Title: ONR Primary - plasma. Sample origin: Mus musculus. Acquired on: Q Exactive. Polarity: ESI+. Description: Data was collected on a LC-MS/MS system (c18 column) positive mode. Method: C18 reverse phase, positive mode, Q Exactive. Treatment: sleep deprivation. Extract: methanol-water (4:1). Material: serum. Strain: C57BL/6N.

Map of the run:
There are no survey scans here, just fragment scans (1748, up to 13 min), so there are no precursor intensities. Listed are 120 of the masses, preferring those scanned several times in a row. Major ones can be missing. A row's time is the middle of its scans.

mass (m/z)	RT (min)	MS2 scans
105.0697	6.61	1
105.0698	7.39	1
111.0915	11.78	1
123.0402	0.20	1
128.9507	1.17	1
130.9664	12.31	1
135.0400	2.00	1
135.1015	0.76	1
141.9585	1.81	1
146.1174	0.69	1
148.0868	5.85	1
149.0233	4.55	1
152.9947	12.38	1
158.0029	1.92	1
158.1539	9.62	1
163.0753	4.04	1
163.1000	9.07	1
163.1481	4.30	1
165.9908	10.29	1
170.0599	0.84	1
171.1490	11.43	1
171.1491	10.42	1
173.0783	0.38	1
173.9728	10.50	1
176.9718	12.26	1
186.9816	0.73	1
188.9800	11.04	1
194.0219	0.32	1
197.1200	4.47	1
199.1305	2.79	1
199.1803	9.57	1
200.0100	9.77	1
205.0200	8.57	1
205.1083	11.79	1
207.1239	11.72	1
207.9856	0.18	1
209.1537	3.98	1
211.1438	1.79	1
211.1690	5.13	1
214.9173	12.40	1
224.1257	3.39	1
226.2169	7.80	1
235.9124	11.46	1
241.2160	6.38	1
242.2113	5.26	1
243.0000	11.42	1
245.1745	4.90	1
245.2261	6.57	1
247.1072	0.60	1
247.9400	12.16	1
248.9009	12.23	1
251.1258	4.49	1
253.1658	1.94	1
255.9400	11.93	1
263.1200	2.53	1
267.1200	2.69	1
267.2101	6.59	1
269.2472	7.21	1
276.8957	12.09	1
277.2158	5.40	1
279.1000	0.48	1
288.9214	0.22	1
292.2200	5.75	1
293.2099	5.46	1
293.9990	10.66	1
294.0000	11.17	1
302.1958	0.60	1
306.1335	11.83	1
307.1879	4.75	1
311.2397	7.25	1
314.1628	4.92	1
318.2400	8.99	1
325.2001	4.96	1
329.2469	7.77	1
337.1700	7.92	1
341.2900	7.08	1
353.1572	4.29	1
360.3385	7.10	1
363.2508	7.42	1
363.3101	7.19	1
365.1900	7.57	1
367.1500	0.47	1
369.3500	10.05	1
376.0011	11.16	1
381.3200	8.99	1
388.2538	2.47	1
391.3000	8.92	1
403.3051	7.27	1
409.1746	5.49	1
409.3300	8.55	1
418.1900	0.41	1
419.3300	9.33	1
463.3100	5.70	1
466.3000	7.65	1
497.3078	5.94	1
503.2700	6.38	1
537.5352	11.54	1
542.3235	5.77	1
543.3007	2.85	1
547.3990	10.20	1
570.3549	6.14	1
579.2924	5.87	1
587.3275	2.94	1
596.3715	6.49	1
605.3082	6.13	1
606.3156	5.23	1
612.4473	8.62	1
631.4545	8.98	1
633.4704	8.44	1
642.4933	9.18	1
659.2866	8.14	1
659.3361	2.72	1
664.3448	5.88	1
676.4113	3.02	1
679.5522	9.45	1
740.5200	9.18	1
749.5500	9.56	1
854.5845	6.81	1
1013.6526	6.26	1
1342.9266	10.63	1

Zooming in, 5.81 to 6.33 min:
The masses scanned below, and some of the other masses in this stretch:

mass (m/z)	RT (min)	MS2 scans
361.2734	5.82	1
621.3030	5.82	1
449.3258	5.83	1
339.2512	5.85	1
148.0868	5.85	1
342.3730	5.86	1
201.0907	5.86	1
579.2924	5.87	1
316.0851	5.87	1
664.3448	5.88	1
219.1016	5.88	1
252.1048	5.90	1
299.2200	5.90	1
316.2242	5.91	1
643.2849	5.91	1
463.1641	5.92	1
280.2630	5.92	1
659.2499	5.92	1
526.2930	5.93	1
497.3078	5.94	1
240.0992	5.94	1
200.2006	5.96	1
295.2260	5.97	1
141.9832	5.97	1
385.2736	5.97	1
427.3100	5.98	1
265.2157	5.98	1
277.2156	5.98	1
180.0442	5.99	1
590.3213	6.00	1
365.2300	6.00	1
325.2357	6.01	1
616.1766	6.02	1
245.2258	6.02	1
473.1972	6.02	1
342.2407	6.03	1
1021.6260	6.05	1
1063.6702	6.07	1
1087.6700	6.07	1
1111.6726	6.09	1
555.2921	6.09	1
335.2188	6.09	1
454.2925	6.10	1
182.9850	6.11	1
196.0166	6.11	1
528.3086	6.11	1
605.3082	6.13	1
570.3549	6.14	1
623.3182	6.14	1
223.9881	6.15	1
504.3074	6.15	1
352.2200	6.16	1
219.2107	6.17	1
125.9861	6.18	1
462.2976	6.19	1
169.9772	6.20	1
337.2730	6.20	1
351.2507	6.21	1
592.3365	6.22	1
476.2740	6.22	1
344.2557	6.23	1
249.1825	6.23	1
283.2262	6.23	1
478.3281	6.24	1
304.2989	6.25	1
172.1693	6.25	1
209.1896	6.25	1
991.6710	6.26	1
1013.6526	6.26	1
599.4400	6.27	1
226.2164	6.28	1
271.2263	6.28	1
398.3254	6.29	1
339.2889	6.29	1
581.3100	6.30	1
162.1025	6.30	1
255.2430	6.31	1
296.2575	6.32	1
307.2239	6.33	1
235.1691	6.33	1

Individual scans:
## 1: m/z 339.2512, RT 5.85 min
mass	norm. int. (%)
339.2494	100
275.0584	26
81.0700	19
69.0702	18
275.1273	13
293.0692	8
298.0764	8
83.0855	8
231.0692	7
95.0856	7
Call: By mass alone: 95.0856 C7H11+, 83.0855 C6H11+, 81.0700 C6H9+, 69.0702 C5H9+. No confident formula. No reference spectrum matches.

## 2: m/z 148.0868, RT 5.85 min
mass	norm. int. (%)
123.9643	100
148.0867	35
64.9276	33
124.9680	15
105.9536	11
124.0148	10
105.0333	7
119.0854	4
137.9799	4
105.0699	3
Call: Ion formula probably C8H10N3+. The call may need more than this one scan. Much of the strong signal is not assigned to this ion.

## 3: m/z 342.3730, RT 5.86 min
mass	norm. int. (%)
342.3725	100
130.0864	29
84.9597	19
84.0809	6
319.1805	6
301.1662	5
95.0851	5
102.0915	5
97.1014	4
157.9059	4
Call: By mass alone: 130.0864 C6H12NO2+, 102.0915 C5H12NO+, 97.1014 C7H13+, 95.0851 C7H11+, 84.0809 C5H10N+. Commonly read as 84.0809 (lysine or pipecolate immonium), though other structures fit. No confident formula. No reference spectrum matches.

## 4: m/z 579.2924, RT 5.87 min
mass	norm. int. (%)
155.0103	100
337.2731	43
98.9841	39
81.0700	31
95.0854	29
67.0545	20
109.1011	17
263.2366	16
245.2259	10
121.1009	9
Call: Ion formula probably C27H48O11P+. Estimated probability 0.81.
Annotated peaks: m/z 337.2731 C21H37O3+; m/z 263.2366 C18H31O+; m/z 245.2259 C18H29+; m/z 155.0103 C3H8O5P+; m/z 121.1009 C9H13+; m/z 109.1011 C8H13+; m/z 98.9841 H4O4P+; m/z 95.0854 C7H11+; m/z 81.0700 C6H9+; m/z 67.0545 C5H7+

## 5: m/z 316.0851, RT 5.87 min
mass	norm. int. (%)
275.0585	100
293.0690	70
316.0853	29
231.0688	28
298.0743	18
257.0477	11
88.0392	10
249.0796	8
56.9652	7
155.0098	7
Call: Mass differences fit H2O to 298.0743. By mass alone: 88.0392 C3H6NO2+. No confident formula. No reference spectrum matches.

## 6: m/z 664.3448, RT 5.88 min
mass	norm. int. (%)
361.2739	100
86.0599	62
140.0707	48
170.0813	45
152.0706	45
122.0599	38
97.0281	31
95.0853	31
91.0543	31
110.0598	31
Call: C31H55NO12P+; most likely C31H54NO12P as [M+H]+. No structure assigned. Estimated probability 0.89.
Annotated peaks: m/z 361.2739 C23H37O3+; m/z 170.0813 C8H12NO3+; m/z 152.0706 C8H10NO2+; m/z 140.0707 C7H10NO2+; m/z 122.0599 C7H8NO+; m/z 110.0598 C6H8NO+; m/z 97.0281 C5H5O2+; m/z 95.0853 C7H11+; m/z 91.0543 C7H7+; m/z 86.0599 C4H8NO+
Structure candidates for C31H54NO12P [M+H]+, most likely first: CCCCCC=CCC=CCC=CCC=CCCCC(=O)OC(CO)COP(=O)(O)OCCNCC1(O)OCC(O)C(O)C1O (in silico) 0.14; CCCCCC=CCC=CCC=CCC=CCCCC(=O)OCC(O)COP(=O)(O)OCCNCC1(O)OCC(O)C(O)C1O (in silico) 0.08; other 0.78

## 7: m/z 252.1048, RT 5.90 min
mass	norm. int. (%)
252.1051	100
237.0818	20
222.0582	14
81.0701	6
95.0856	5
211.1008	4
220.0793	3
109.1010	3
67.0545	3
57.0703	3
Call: Ion formula probably C13H18NO2S+. Estimated probability 0.69.
Annotated peaks: m/z 252.1051 C13H18NO2S+ precursor; m/z 237.0818 C12H15NO2S+•; m/z 222.0582 C11H12NO2S+; m/z 220.0793 C12H14NOS+; m/z 109.1010 C8H13+; m/z 95.0856 C7H11+; m/z 81.0701 C6H9+; m/z 67.0545 C5H7+; m/z 57.0703 C4H9+

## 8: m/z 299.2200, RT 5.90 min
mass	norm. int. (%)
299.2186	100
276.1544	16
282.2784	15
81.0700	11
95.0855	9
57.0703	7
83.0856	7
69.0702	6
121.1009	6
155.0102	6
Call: C15H32NaO4+; most likely C15H32O4 as [M+Na]+. No structure assigned. Another ion of the same compound would help confirm this. Estimated probability 0.78.
Annotated peaks: m/z 299.2186 C15H32NaO4+ precursor; m/z 121.1009 C9H13+; m/z 95.0855 C7H11+; m/z 83.0856 C6H11+; m/z 81.0700 C6H9+; m/z 69.0702 C5H9+; m/z 57.0703 C4H9+

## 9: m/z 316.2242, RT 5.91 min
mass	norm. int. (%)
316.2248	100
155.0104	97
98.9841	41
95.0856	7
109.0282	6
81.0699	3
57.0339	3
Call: By mass alone: 109.0282 C6H5O2+, 95.0856 C7H11+. No confident formula. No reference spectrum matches.

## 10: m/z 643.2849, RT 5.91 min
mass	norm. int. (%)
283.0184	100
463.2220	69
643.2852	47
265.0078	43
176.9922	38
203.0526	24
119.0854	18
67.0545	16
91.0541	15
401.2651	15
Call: Tentatively the lipid LPI 20:4 (C29H49O12P, [M+Na]+). Estimated probability 0.50.
Annotated peaks: m/z 643.2852 C29H49NaO12P+ precursor; m/z 463.2220 C23H37NaO6P+; m/z 283.0184 C6H13NaO9P+; m/z 265.0078 C6H11NaO8P+; m/z 203.0526 C6H12NaO6+; m/z 176.9922 C3H7NaO5P+; m/z 119.0854 C9H11+; m/z 91.0541 C7H7+; m/z 67.0545 C5H7+

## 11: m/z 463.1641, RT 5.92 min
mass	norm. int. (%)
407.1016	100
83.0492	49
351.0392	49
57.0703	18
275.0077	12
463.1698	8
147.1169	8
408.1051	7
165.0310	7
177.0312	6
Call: C20H33O8P2+; most likely C20H32O8P2 as [M+H]+. No structure assigned. Estimated probability 0.75.
Annotated peaks: m/z 463.1698 C20H33O8P2+ precursor; m/z 407.1016 C16H25O8P2+; m/z 351.0392 C12H17O8P2+; m/z 275.0077 C6H13O8P2+; m/z 177.0312 C6H10O4P+; m/z 165.0310 C5H10O4P+; m/z 147.1169 C11H15+; m/z 83.0492 C5H7O+; m/z 57.0703 C4H9+
Structure candidates for C20H32O8P2 [M+H]+, most likely first: COP1(=O)OCC2(CO1)COP(=O)(Oc1ccc(C(C)(C)C)cc1C(C)(C)C)OC2 (in silico) 0.16; other 0.84

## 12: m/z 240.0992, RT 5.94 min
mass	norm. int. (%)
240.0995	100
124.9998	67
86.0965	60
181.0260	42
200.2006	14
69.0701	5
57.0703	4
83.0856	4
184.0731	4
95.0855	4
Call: Tentatively C[N+](C)(C)CCOP(=O)(O)OCCC=O or a related isomer (C8H19NO5P, [M]+). Estimated probability 0.50.
Annotated peaks: m/z 240.0995 C8H19NO5P+ precursor; m/z 184.0731 C5H15NO4P+; m/z 181.0260 C5H10O5P+; m/z 124.9998 C2H6O4P+; m/z 95.0855 C7H11+; m/z 86.0965 C5H12N+; m/z 83.0856 C6H11+; m/z 69.0701 C5H9+; m/z 57.0703 C4H9+

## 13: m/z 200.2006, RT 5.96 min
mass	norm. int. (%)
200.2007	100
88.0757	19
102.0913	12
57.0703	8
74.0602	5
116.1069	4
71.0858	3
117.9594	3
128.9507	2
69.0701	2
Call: [M+H]+ of C12H25NO; probably Dodecanamide, CCCCCCCCCCCC(N)=O or a near isomer. Estimated probability 0.76. Likely class: Fatty Acyls.
Annotated peaks: m/z 200.2007 C12H26NO+ precursor; m/z 116.1069 C6H14NO+; m/z 102.0913 C5H12NO+; m/z 88.0757 C4H10NO+; m/z 74.0602 C3H8NO+; m/z 71.0858 C5H11+; m/z 69.0701 C5H9+; m/z 57.0703 C4H9+

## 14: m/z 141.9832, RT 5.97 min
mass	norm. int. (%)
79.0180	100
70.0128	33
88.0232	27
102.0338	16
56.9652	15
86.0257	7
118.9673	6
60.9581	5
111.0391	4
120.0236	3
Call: By mass alone: 79.0180 C5H3O+. No confident formula. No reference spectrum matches.

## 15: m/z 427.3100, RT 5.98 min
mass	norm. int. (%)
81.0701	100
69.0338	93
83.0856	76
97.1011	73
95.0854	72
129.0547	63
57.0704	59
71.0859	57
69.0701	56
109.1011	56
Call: By mass alone: 129.0547 C6H9O3+, 109.1011 C8H13+, 97.1011 C7H13+, 95.0854 C7H11+, 83.0856 C6H11+, 81.0701 C6H9+, 71.0859 C5H11+, 69.0701 C5H9+, 69.0338 C4H5O+, 57.0704 C4H9+. No confident formula. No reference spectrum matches.

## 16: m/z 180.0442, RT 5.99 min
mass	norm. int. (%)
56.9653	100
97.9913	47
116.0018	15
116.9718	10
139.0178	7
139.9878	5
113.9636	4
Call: Reads as calcium adduct ion (CaC6H10N3O+). Estimated probability 0.94.

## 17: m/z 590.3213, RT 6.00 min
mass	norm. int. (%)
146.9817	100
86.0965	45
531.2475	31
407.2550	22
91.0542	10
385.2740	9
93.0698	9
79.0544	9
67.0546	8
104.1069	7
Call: Tentatively the lipid LPC 22:6 (C30H50NO7P, [M+Na]+). Estimated probability 0.60.
Annotated peaks: m/z 531.2475 C27H41NaO7P+; m/z 385.2740 C25H37O3+; m/z 146.9817 C2H5NaO4P+; m/z 104.1069 C5H14NO+; m/z 93.0698 C7H9+; m/z 91.0542 C7H7+; m/z 86.0965 C5H12N+; m/z 79.0544 C6H7+; m/z 67.0546 C5H7+

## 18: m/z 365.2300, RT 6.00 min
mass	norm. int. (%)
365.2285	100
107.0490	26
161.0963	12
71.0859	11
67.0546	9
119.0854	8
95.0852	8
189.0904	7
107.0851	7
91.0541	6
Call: By mass alone: 119.0854 C9H11+, 107.0851 C8H11+, 107.0490 C7H7O+, 95.0852 C7H11+, 91.0541 C7H7+, 71.0859 C5H11+, 67.0546 C5H7+. Commonly read as 91.0541 (benzyl or tropylium), though other structures fit. Formula candidates: C19H34NaO5+, score 0.08. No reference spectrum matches.

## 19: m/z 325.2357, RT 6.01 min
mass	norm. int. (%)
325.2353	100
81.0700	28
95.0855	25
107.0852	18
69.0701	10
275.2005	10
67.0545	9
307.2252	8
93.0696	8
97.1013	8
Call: Mass differences fit H2O to 307.2252. By mass alone: 107.0852 C8H11+, 97.1013 C7H13+, 95.0855 C7H11+, 93.0696 C7H9+, 81.0700 C6H9+, 69.0701 C5H9+, 67.0545 C5H7+. No confident formula. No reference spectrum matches.

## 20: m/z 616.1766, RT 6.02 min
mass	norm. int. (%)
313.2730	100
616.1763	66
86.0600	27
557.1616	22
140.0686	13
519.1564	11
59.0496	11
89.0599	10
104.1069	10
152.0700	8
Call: By mass alone: 104.1069 C5H14NO+, 89.0599 C4H9O2+, 86.0600 C4H8NO+, 59.0496 C3H7O+. Formula candidates: C24H36NNaO14P+, score 0.08. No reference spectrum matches.

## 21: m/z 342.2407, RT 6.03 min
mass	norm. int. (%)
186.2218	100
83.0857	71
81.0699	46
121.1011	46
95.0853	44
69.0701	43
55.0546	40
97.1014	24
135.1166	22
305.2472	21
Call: By mass alone: 135.1166 C10H15+, 121.1011 C9H13+, 97.1014 C7H13+, 95.0853 C7H11+, 83.0857 C6H11+, 81.0699 C6H9+, 69.0701 C5H9+, 55.0546 C4H7+. No confident formula. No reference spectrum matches.

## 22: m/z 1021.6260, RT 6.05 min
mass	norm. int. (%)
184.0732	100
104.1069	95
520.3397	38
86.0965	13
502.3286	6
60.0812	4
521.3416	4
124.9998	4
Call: By mass alone: 104.1069 C5H14NO+, 86.0965 C5H12N+. Commonly read as 104.1069 (choline), though other structures fit. No confident formula. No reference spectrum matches.

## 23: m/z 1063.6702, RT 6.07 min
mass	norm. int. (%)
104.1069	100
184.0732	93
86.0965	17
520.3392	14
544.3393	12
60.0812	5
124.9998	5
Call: By mass alone: 104.1069 C5H14NO+, 86.0965 C5H12N+, 60.0812 C3H10N+. Commonly read as 104.1069 (choline), though other structures fit. No confident formula. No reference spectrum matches.

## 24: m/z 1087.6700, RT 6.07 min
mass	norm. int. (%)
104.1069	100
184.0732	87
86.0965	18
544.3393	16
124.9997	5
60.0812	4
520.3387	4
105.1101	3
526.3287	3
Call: Ion formula probably C56H101N2O14P2+. Estimated probability 0.59.
Annotated peaks: m/z 184.0732 C5H15NO4P+; m/z 124.9997 C2H6O4P+; m/z 104.1069 C5H14NO+; m/z 86.0965 C5H12N+; m/z 60.0812 C3H10N+

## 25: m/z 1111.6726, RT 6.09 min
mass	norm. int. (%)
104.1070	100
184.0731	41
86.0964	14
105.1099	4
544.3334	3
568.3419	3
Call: By mass alone: 104.1070 C5H14NO+, 86.0964 C5H12N+. Commonly read as 104.1070 (choline), though other structures fit. No confident formula. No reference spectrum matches.

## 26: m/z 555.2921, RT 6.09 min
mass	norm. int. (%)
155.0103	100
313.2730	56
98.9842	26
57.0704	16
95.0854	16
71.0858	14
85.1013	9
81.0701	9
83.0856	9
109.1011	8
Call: Probably LPI 16:0, C25H49O12P, as [M+H-H2O]+. Estimated probability 0.83.
Annotated peaks: m/z 313.2730 C19H37O3+; m/z 155.0103 C3H8O5P+; m/z 109.1011 C8H13+; m/z 98.9842 H4O4P+; m/z 95.0854 C7H11+; m/z 85.1013 C6H13+; m/z 83.0856 C6H11+; m/z 81.0701 C6H9+; m/z 71.0858 C5H11+; m/z 57.0704 C4H9+

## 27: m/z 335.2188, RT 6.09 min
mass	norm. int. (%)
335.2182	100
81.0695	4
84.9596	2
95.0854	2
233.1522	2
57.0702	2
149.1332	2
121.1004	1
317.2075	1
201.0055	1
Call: Ion formula probably C18H32NaO4+. Estimated probability 0.73.
Annotated peaks: m/z 335.2182 C18H32NaO4+ precursor; m/z 317.2075 C18H30NaO3+; m/z 149.1332 C11H17+; m/z 121.1004 C9H13+; m/z 95.0854 C7H11+; m/z 81.0695 C6H9+; m/z 57.0702 C4H9+

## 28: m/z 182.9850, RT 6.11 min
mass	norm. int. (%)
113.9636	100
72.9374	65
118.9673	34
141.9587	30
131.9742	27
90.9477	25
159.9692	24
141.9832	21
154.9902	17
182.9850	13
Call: Likely inorganic or metal-containing ion. Estimated probability 0.80.

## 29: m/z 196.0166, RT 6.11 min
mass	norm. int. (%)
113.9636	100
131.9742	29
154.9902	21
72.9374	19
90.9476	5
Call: Likely inorganic or metal-containing ion. Estimated probability 0.80.

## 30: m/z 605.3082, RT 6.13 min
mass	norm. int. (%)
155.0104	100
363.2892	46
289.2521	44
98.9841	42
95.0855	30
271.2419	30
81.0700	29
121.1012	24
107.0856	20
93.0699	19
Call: Ion formula probably C29H50O11P+. Estimated probability 0.71.
Annotated peaks: m/z 363.2892 C23H39O3+; m/z 289.2521 C20H33O+; m/z 271.2419 C20H31+; m/z 155.0104 C3H8O5P+; m/z 121.1012 C9H13+; m/z 107.0856 C8H11+; m/z 98.9841 H4O4P+; m/z 95.0855 C7H11+; m/z 93.0699 C7H9+; m/z 81.0700 C6H9+

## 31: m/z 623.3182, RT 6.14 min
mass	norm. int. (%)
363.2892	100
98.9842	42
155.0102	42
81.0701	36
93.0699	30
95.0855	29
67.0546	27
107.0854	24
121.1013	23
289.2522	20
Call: Probably LPI 20:3, C29H51O12P, as [M+H]+. Estimated probability 0.72.
Annotated peaks: m/z 363.2892 C23H39O3+; m/z 289.2522 C20H33O+; m/z 155.0102 C3H8O5P+; m/z 121.1013 C9H13+; m/z 107.0854 C8H11+; m/z 98.9842 H4O4P+; m/z 95.0855 C7H11+; m/z 93.0699 C7H9+; m/z 81.0701 C6H9+; m/z 67.0546 C5H7+

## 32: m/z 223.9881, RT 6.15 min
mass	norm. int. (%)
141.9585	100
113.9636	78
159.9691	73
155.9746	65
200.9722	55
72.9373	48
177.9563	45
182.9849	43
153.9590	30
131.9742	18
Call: Likely inorganic or metal-containing ion. Estimated probability 0.80.

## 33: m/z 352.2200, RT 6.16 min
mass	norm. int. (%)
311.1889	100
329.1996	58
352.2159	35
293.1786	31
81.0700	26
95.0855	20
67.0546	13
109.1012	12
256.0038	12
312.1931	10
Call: By mass alone: 109.1012 C8H13+, 95.0855 C7H11+, 81.0700 C6H9+, 67.0546 C5H7+. No confident formula. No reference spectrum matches.

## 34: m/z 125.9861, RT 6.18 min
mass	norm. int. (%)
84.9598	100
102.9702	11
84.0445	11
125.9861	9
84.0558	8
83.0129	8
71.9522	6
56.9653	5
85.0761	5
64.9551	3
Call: Reads as calcium adduct ion (CaC3H4NO2+). Estimated probability 0.65.

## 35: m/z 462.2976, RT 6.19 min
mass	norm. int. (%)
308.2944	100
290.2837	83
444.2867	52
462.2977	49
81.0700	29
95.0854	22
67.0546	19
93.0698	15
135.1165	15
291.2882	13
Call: Probably LPE O-18:3, C23H44NO6P, as [M+H]+. Estimated probability 0.84.
Annotated peaks: m/z 462.2977 C23H45NO6P+ precursor; m/z 444.2867 C23H43NO5P+; m/z 308.2944 C20H38NO+; m/z 290.2837 C20H36N+; m/z 135.1165 C10H15+; m/z 95.0854 C7H11+; m/z 93.0698 C7H9+; m/z 81.0700 C6H9+; m/z 67.0546 C5H7+

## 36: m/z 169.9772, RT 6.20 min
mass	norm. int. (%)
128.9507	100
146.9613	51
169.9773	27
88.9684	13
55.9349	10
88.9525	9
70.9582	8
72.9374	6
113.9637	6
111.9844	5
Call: Likely inorganic or metal-containing ion. Estimated probability 0.80.

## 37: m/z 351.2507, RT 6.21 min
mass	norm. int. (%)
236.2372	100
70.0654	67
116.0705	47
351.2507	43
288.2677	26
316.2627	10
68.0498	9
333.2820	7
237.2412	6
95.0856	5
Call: By mass alone: 116.0705 C5H10NO2+, 95.0856 C7H11+, 70.0654 C4H8N+, 68.0498 C4H6N+. Commonly read as 70.0654 (proline immonium), though other structures fit. No confident formula. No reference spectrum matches.

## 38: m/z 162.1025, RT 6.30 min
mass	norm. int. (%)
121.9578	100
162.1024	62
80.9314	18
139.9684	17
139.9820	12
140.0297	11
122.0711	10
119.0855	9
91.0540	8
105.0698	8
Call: Ion formula probably C9H12N3+. The call may need more than this one scan. Much of the strong signal is not assigned to this ion.

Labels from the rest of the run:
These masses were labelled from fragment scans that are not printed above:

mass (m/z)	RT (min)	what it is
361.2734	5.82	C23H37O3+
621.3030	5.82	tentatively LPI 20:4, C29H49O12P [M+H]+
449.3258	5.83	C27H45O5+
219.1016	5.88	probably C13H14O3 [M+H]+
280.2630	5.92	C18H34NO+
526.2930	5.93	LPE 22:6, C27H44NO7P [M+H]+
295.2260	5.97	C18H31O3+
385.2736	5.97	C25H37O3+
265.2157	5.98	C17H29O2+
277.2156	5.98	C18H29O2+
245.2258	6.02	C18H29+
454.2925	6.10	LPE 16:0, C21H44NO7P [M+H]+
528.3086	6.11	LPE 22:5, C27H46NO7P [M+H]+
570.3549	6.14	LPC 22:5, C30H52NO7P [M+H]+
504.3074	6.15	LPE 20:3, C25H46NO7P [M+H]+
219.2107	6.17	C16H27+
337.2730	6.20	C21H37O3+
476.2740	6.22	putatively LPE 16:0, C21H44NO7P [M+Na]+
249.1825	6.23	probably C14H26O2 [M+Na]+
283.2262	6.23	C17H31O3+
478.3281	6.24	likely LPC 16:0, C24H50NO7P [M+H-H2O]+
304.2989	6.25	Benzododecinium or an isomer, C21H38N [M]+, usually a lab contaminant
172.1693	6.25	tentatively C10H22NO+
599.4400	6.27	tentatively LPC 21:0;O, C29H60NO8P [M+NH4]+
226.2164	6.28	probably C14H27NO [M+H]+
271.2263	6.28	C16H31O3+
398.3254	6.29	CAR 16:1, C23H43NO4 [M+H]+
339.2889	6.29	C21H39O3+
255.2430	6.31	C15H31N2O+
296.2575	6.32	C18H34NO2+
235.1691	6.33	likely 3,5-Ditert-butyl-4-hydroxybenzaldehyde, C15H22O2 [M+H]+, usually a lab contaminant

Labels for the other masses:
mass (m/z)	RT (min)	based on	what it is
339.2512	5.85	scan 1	no label
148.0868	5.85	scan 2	tentatively C8H10N3+ (the spectrum may be mixed)
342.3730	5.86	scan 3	no label
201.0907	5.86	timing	probably [M+H-H2O]+ of the molecule that gives 219.1016 (C13H14O3)
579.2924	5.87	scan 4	tentatively C27H48O11P+
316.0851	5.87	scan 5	no label
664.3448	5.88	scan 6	probably C31H54NO12P [M+H]+
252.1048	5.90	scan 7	tentatively C13H18NO2S+
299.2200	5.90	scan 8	probably C15H32O4 [M+Na]+
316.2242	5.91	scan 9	no label
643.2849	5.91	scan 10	tentatively LPI 20:4, C29H49O12P [M+Na]+
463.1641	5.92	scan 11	probably C20H32O8P2 [M+H]+
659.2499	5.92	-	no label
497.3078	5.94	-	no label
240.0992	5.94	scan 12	tentatively C[N+](C)(C)CCOP(=O)(O)OCCC=O or an isomer, C8H19NO5P [M]+
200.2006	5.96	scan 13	likely Dodecanamide or an isomer, C12H25NO [M+H]+, usually a lab contaminant
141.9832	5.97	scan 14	no label
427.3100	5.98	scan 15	no label
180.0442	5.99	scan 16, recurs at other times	probably a calcium adduct ion (perhaps background, or a peak's tail)
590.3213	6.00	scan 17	tentatively LPC 22:6, C30H50NO7P [M+Na]+
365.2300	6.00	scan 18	no label
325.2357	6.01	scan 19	no label
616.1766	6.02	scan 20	no label
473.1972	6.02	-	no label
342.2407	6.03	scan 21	no label
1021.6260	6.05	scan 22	no label
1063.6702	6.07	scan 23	no label
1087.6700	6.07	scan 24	tentatively C56H101N2O14P2+
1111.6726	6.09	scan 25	no label
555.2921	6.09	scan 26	likely LPI 16:0, C25H49O12P [M+H-H2O]+
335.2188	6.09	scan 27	tentatively C18H32NaO4+
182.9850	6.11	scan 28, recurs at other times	probably an inorganic or metal-containing ion (perhaps background, or a peak's tail)
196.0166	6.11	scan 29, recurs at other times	probably an inorganic or metal-containing ion (perhaps background, or a peak's tail)
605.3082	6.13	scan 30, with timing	probably [M+H-H2O]+ of the molecule that gives 623.3182 (likely LPI 20:3)
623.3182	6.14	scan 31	likely LPI 20:3, C29H51O12P [M+H]+
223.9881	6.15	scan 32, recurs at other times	probably an inorganic or metal-containing ion (perhaps background, or a peak's tail)
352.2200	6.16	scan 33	no label
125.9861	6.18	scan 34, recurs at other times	probably a calcium adduct ion (perhaps background, or a peak's tail)
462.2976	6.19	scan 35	likely LPE O-18:3, C23H44NO6P [M+H]+
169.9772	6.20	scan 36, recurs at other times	probably an inorganic or metal-containing ion (perhaps background, or a peak's tail)
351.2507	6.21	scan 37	no label
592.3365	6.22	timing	probably [M+Na]+ of the molecule that gives 570.3549 (LPC 22:5)
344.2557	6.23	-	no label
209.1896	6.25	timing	probably [M+H-NH3]+ of the molecule that gives 226.2164 (C14H27NO)
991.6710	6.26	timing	probably [2M+H]+ of the molecule that gives 478.3281 (likely LPC 16:0)
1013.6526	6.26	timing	probably [2M+Na]+ of the molecule that gives 478.3281 (likely LPC 16:0)
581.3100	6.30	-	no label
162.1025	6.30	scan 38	tentatively C9H12N3+ (the spectrum may be mixed)
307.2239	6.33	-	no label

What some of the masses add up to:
- At 5.88 min, 2 masses probably come from one molecule, C13H14O3: 219.1016 [M+H]+ and 201.0907 [M+H-H2O]+.
- At 6.14 min, 2 masses probably come from one molecule, LPC 22:5 (C30H52NO7P): 570.3549 [M+H]+ and 592.3365 [M+Na]+.
- At 6.14 min, 2 masses probably come from one molecule, likely LPI 20:3 (C29H51O12P): 623.3182 [M+H]+ and 605.3082 [M+H-H2O]+.
- At 6.24 min, 3 masses probably come from one molecule, likely LPC 16:0 (C24H50NO7P): 478.3281 [M+H-H2O]+, 991.6710 [2M+H]+ and 1013.6526 [2M+Na]+.
- At 6.28 min, 2 masses probably come from one molecule, C14H27NO: 226.2164 [M+H]+ and 209.1896 [M+H-NH3]+.